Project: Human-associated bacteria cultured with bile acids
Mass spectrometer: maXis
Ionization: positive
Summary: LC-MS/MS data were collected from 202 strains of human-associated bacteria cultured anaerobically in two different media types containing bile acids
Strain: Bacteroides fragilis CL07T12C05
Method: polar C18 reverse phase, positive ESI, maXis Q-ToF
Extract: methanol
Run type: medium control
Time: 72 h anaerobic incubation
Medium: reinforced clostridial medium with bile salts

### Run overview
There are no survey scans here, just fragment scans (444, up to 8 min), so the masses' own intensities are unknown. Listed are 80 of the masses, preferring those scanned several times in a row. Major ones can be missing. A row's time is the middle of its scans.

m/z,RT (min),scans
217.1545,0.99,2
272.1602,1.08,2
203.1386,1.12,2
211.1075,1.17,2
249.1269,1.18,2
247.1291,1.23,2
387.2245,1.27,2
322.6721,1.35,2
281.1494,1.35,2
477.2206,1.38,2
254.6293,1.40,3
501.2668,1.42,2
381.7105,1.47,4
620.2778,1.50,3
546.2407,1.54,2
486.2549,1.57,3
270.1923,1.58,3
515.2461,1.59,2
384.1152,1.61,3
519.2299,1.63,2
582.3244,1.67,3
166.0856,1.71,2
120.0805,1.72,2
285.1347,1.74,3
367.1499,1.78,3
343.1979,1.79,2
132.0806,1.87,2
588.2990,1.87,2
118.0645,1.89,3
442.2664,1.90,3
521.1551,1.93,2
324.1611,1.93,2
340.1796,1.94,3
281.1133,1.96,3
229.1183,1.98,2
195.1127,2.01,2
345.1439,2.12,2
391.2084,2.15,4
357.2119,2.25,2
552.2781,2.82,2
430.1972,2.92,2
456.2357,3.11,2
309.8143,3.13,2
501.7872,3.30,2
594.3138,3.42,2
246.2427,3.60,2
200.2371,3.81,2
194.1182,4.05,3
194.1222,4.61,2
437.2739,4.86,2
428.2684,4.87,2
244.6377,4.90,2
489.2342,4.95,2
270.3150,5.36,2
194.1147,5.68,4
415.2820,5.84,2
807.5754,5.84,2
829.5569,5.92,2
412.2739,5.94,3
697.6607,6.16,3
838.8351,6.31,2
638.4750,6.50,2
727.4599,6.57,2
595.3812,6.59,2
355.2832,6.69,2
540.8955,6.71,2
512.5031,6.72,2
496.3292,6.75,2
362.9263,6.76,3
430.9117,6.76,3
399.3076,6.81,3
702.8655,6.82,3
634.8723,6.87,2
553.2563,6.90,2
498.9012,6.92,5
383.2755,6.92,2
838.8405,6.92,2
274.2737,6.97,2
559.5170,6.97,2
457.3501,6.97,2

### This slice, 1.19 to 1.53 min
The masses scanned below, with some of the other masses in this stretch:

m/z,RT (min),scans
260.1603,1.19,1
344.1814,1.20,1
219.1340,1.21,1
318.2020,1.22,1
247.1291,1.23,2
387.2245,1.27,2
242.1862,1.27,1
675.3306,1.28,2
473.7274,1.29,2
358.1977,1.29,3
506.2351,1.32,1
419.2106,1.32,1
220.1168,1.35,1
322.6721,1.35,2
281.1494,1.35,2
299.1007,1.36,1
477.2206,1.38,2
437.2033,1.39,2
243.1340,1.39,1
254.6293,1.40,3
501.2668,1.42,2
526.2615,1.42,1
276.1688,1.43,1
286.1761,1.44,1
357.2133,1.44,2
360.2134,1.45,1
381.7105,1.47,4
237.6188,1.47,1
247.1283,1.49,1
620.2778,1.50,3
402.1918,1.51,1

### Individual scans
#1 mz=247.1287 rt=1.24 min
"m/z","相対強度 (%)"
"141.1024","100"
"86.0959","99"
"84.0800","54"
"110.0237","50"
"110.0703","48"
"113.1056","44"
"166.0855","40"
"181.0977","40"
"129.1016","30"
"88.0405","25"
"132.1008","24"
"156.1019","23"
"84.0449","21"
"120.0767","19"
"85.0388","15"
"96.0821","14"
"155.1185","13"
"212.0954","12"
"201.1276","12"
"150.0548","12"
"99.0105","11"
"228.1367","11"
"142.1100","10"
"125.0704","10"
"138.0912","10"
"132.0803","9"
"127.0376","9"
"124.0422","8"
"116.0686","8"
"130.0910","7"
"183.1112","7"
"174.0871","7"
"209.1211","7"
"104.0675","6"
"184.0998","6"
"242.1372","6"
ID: [M+H]+ of C10H18N2O5; probably aspartylleucine, CC(C)CC(NC(=O)C(N)CC(=O)O)C(=O)O or a near isomer. Class: Carboxylic acids and derivatives.
Chance of each structure for C10H18N2O5 [M+H]+:
  37% aspartylleucine, CC(C)CC(NC(=O)C(N)CC(=O)O)C(=O)O
  4% Asp-Ile, CCC(C)C(NC(=O)C(N)CC(=O)O)C(=O)O
  59% other
Peak formulas, by exact mass:
  84.0449 C4H6NO+
  84.0800 C5H10N+
  85.0388 C3H5N2O+
  86.0959 C5H12N+
  110.0237 C5H4NO2+
  125.0704 C6H9N2O+
  129.1016 C6H13N2O+
  132.0803 C9H10N+
  138.0912 C8H12NO+
  141.1024 C7H13N2O+
  150.0548 C8H8NO2+
  155.1185 C8H15N2O+
  156.1019 C8H14NO2+
  166.0855 C9H12NO2+
  181.0977 C9H13N2O2+

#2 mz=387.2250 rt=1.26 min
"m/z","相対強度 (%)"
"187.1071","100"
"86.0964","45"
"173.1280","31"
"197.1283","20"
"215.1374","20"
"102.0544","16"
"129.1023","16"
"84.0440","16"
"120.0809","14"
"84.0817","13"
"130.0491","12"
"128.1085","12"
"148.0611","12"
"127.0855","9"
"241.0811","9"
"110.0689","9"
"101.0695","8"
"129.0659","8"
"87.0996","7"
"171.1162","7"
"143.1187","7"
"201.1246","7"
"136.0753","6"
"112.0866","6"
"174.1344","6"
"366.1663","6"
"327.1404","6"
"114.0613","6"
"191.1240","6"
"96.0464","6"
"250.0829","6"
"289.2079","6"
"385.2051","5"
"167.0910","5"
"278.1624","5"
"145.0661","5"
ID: Best ion formula, uncertain: C17H31N4O6+.
Peak formulas, by exact mass:
  84.0440 C4H6NO+
  84.0817 C5H10N+
  86.0964 C5H12N+
  102.0544 C4H8NO2+
  112.0866 C5H10N3+
  120.0809 C8H10N+
  129.0659 C5H9N2O2+
  129.1023 C6H13N2O+
  130.0491 C5H8NO3+
  136.0753 C8H10NO+
  143.1187 C7H15N2O+
  148.0611 C5H10NO4+
  167.0910 C6H15O5+
  171.1162 C13H15+
  173.1280 C8H17N2O2+
  187.1071 C8H15N2O3+
  197.1283 C10H17N2O2+
  241.0811 C10H13N2O5+

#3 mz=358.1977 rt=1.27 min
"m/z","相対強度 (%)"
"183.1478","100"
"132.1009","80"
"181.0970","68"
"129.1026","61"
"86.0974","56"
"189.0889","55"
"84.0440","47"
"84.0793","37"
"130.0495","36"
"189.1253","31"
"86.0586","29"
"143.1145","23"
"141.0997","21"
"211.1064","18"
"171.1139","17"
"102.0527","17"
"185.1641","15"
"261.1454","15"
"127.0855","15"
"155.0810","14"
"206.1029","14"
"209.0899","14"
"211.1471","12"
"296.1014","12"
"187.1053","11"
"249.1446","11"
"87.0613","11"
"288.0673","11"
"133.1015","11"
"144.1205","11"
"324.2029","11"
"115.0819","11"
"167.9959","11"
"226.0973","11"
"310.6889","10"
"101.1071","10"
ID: Best ion formula, uncertain: C16H28N3O6+. A better scan would help confirm this.
Peak formulas, by exact mass:
  84.0440 C4H6NO+
  86.0974 C5H12N+
  101.1071 C5H13N2+
  129.1026 C6H13N2O+
  130.0495 C5H8NO3+
  155.0810 C7H11N2O2+
  181.0970 C9H13N2O2+
  185.1641 C10H21N2O+
  189.0889 C10H11N3O+•
  189.1253 C11H15N3+•
  206.1029 C8H16NO5+
  211.1064 C10H15N2O3+
  226.0973 C13H12N3O+
  249.1446 C10H21N2O5+
  261.1454 C11H21N2O5+

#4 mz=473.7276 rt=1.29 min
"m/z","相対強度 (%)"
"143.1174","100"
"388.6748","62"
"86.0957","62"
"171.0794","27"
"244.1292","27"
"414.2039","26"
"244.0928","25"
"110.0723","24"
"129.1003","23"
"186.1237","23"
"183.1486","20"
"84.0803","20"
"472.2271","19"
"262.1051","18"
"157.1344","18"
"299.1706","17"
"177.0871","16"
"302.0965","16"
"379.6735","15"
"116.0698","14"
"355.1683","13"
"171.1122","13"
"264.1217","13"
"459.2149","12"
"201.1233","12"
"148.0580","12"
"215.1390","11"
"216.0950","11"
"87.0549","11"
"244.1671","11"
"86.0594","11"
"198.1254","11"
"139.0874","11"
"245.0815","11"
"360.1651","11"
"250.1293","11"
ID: Fragments with one fitting formula: 157.1344 C8H17N2O+, 139.0874 C7H11N2O+, 116.0698 C5H10NO2+, 87.0549 C3H7N2O+, 86.0957 C5H12N+, 86.0594 C4H8NO+, 84.0803 C5H10N+. Often a marker: 86.0957 (leucine or isoleucine immonium), 84.0803 (lysine or pipecolate immonium); isomers are possible.

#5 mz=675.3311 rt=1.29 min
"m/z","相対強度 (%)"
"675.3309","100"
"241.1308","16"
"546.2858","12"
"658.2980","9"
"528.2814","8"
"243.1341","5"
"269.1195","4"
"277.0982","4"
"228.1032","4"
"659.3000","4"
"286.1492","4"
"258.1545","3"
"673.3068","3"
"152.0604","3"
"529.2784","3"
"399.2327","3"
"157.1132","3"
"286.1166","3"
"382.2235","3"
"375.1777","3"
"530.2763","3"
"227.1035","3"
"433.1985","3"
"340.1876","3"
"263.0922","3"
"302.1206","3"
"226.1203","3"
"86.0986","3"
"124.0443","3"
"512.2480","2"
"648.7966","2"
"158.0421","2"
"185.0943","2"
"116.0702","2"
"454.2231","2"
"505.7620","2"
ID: Best ion formula, uncertain: C27H47N8O12+.
Chance of each structure for C27H46N8O12 [M+H]+:
  10% CCC(C)C(NC(=O)C(N)CCC(=O)O)C(=O)NC(CCCNC(=N)N)C(=O)NC(CCC(=O)O)C(=O)NC(CCC(=O)O)C(=O)O (in silico)
  90% other
Peak formulas, by exact mass:
  116.0702 C5H10NO2+
  185.0943 C11H11N3+•
  228.1032 C14H14NO2+
  269.1195 C6H17N6O6+
  382.2235 C20H32NO6+
  530.2763 C18H40N7O11+
  675.3309 C27H47N8O12+ (precursor)

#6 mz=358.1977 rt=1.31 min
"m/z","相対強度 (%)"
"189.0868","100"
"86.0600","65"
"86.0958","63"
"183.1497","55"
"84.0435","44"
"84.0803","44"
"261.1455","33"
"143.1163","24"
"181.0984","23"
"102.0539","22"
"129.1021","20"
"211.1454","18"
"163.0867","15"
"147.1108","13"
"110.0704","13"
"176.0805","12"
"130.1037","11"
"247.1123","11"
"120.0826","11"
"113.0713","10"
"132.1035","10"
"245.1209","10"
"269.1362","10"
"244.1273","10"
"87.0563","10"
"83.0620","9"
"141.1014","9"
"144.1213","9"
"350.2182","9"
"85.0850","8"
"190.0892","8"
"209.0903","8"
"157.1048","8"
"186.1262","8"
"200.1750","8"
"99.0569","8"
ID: Best ion formula, uncertain: C16H28N3O6+.
Peak formulas, by exact mass:
  84.0435 C4H6NO+
  84.0803 C5H10N+
  86.0600 C4H8NO+
  86.0958 C5H12N+
  87.0563 C3H7N2O+
  110.0704 C5H8N3+
  113.0713 C5H9N2O+
  129.1021 C6H13N2O+
  141.1014 C7H13N2O+
  163.0867 C9H11N2O+
  183.1497 C10H19N2O+
  189.0868 C7H13N2O4+
  200.1750 C10H22N3O+
  261.1455 C11H21N2O5+
  269.1362 C12H19N3O4+•

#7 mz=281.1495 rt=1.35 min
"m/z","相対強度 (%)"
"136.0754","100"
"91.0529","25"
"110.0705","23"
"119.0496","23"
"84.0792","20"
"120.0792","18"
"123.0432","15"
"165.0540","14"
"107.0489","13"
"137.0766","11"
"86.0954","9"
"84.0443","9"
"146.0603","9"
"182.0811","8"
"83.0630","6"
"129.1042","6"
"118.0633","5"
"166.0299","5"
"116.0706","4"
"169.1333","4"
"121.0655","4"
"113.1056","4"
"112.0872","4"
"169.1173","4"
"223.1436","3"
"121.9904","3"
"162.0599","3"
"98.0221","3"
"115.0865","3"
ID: Tentatively Tyrosyl-Valine, CC(C)C(NC(=O)C(N)Cc1ccc(O)cc1)C(=O)O or a related isomer (C14H20N2O4, [M+H]+). Class: Carboxylic acids and derivatives.
Peak formulas, by exact mass:
  84.0443 C4H6NO+
  107.0489 C7H7O+
  116.0706 C5H10NO2+
  119.0496 C8H7O+
  123.0432 C7H7O2+
  136.0754 C8H10NO+
  146.0603 C9H8NO+
  165.0540 C9H9O3+
  169.1333 C9H17N2O+
  182.0811 C9H12NO3+

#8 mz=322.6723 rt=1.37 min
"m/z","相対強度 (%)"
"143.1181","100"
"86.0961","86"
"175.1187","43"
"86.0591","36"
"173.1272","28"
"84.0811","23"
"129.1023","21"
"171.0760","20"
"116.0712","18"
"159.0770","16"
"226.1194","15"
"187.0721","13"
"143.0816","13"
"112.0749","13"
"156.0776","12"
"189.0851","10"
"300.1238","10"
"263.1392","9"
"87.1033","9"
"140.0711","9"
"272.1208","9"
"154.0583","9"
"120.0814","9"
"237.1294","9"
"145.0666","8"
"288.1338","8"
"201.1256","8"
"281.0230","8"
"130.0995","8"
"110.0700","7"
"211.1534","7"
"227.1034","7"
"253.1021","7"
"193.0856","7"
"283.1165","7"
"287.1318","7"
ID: Fragments with one fitting formula: 120.0814 C8H10N+, 116.0712 C5H10NO2+, 86.0961 C5H12N+, 86.0591 C4H8NO+, 84.0811 C5H10N+. Often a marker: 86.0961 (leucine or isoleucine immonium), 84.0811 (lysine or pipecolate immonium); isomers are possible.

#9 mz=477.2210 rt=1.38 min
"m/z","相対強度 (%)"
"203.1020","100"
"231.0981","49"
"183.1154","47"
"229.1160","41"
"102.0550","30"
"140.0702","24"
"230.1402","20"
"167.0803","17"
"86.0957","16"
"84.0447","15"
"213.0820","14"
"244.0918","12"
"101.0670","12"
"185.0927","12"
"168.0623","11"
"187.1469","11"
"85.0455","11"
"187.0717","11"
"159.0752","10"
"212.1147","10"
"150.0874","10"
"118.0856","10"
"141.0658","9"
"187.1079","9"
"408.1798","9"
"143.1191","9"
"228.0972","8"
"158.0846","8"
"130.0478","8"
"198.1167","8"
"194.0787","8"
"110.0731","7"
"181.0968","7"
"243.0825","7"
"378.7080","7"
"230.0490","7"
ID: Likely formula C19H32N4O10 ([M+H]+, ion C19H33N4O10+). A better scan would help confirm this.
Peak formulas, by exact mass:
  84.0447 C4H6NO+
  86.0957 C5H12N+
  102.0550 C4H8NO2+
  118.0856 C5H12NO2+
  140.0702 C7H10NO2+
  141.0658 C6H9N2O2+
  150.0874 C4H12N3O3+
  168.0623 C3H10N3O5+
  181.0968 C9H13N2O2+
  185.0927 C8H13N2O3+
  187.0717 C7H11N2O4+
  187.1079 C8H15N2O3+
  203.1020 C8H15N2O4+
  212.1147 C10H16N2O3+•
  213.0820 C4H13N4O6+
  228.0972 C9H14N3O4+
  230.1402 C14H18N2O+•
  231.0981 C9H15N2O5+
  243.0825 C6H15N2O8+
  244.0918 C9H14N3O5+

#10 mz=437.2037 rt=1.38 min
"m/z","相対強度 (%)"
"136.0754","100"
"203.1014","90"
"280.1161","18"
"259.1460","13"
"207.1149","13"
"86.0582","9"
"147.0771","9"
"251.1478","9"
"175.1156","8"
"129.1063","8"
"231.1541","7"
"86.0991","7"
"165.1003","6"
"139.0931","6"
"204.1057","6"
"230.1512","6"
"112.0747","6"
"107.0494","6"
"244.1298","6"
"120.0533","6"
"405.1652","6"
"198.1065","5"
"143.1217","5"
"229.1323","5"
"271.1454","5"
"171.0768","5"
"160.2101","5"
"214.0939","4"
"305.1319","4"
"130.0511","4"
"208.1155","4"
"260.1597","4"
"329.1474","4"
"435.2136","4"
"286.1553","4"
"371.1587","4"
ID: Best ion formula, uncertain: C20H29N4O7+. A better scan would help confirm this.
Peak formulas, by exact mass:
  107.0494 C7H7O+
  136.0754 C8H10NO+
  147.0771 C5H11N2O3+
  171.0768 C7H11N2O3+
  203.1014 C8H15N2O4+
  229.1323 C14H17N2O+
  244.1298 C10H18N3O4+
  251.1478 C11H23O6+
  260.1597 C11H22N3O4+
  271.1454 C16H19N2O2+
  280.1161 C12H16N4O4+•
  286.1553 C16H20N3O2+

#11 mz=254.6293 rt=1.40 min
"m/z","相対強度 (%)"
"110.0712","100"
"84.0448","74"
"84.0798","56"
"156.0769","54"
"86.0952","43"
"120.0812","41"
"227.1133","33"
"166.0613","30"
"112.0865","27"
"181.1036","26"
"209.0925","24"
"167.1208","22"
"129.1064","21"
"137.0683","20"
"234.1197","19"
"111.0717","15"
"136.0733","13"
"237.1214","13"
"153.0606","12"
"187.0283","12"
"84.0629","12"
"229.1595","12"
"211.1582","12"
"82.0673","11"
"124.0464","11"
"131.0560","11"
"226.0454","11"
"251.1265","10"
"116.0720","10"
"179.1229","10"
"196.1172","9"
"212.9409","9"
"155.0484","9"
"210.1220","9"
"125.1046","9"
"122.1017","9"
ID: Unknown.

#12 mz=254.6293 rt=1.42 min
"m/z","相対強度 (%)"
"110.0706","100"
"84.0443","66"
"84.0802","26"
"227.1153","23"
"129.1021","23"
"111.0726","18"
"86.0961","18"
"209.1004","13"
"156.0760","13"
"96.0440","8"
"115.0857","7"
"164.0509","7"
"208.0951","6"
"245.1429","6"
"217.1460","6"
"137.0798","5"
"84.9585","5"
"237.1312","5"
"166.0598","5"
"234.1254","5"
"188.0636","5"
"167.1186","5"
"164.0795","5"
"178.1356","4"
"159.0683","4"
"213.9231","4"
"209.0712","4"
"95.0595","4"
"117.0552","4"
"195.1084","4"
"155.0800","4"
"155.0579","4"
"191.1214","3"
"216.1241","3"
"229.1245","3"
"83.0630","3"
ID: Unknown.

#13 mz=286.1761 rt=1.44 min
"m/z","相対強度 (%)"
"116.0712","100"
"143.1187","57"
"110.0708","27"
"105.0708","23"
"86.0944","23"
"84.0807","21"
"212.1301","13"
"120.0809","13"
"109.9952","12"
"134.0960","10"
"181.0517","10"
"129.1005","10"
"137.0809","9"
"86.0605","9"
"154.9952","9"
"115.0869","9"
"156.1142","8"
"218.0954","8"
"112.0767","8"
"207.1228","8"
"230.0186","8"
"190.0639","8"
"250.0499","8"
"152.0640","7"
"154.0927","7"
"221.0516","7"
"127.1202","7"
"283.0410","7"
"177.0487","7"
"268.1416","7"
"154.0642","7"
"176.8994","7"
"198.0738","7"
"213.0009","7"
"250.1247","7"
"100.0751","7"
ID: Likely formula C13H23N3O4 ([M+H]+, ion C13H24N3O4+).
Chance of each structure for C13H23N3O4 [M+H]+:
  15% CC(C)CC(N)C(=O)NCC(=O)N1CCCC1C(=O)O
  12% Gly-Leu-Pro, CC(C)CC(NC(=O)CN)C(=O)N1CCCC1C(=O)O
  8% Gly-Ile-Pro, CCC(C)C(NC(=O)CN)C(=O)N1CCCC1C(=O)O
  7% Val-Ala-Pro, CC(NC(=O)C(N)C(C)C)C(=O)N1CCCC1C(=O)O
  6% Ala-Val-Pro, CC(N)C(=O)NC(C(=O)N1CCCC1C(=O)O)C(C)C
  52% other
Peak formulas, by exact mass:
  84.0807 C5H10N+
  86.0605 C4H8NO+
  100.0751 C5H10NO+
  105.0708 C8H9+
  110.0708 C5H8N3+
  115.0869 C5H11N2O+
  116.0712 C5H10NO2+
  120.0809 C8H10N+
  134.0960 C9H12N+
  137.0809 C5H13O4+
  143.1187 C7H15N2O+
  154.0642 C11H8N+

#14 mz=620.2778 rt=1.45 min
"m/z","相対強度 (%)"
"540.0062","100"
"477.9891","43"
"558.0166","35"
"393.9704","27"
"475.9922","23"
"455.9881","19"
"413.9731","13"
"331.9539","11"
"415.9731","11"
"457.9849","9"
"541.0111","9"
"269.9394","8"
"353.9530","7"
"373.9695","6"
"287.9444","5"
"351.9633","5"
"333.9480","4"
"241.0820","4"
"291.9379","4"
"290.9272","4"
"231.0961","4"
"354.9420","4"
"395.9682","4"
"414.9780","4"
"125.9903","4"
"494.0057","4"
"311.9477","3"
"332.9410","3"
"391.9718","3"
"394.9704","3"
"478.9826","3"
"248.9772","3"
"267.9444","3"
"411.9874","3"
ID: Best ion formula, uncertain: C25H42N5O13+. A better scan would help confirm this. Much of the strong signal is not assigned to this ion.

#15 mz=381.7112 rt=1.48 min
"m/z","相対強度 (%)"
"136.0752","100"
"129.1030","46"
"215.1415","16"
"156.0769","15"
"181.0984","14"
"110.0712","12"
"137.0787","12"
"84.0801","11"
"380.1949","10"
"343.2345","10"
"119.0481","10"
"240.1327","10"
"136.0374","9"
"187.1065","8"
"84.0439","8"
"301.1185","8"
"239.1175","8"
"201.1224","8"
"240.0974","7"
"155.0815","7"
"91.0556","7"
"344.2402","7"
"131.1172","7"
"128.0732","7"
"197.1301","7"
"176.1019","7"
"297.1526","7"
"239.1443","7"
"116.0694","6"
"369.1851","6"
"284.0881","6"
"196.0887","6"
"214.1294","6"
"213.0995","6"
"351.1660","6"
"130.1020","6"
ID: Fragments with one fitting formula: 129.1030 C6H13N2O+, 84.0801 C5H10N+, 84.0439 C4H6NO+.

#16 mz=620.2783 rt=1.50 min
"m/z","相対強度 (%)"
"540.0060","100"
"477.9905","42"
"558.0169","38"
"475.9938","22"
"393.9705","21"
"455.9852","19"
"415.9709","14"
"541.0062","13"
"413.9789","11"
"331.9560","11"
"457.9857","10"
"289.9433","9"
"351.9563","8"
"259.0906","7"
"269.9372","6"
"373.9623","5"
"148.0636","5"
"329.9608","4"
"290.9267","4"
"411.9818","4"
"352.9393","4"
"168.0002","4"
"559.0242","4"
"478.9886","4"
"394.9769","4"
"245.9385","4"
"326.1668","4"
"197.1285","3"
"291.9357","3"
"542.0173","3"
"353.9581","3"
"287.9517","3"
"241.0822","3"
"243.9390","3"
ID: The ion is C25H42N5O13+. A better scan would help confirm this. Much of the strong signal is not assigned to this ion.

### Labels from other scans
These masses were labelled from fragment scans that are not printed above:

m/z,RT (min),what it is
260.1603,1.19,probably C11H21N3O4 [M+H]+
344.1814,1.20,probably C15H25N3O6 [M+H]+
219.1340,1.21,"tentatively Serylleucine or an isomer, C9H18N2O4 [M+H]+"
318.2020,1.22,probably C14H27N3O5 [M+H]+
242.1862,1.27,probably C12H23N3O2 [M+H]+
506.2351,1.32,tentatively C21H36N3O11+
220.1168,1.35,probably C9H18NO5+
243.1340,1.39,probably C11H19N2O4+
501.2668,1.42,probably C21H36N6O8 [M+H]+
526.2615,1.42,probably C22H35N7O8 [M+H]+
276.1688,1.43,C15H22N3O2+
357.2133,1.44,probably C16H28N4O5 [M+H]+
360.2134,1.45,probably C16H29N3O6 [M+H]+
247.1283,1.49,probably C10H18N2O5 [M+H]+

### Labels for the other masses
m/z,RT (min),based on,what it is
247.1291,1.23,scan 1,"likely aspartylleucine or an isomer, C10H18N2O5 [M+H]+"
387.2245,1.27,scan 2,tentatively C17H31N4O6+
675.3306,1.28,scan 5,tentatively C27H47N8O12+
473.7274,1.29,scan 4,not assigned
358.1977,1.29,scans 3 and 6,tentatively C16H28N3O6+
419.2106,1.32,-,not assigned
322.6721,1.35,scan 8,not assigned
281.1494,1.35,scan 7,"tentatively Tyrosyl-Valine or an isomer, C14H20N2O4 [M+H]+"
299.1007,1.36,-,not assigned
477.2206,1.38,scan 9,probably C19H32N4O10 [M+H]+
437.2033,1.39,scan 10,tentatively C20H29N4O7+
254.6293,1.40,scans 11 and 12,not assigned
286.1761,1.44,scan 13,probably C13H23N3O4 [M+H]+
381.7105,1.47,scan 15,not assigned
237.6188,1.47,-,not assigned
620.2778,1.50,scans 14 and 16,tentatively C25H42N5O13+ (the spectrum may be mixed)
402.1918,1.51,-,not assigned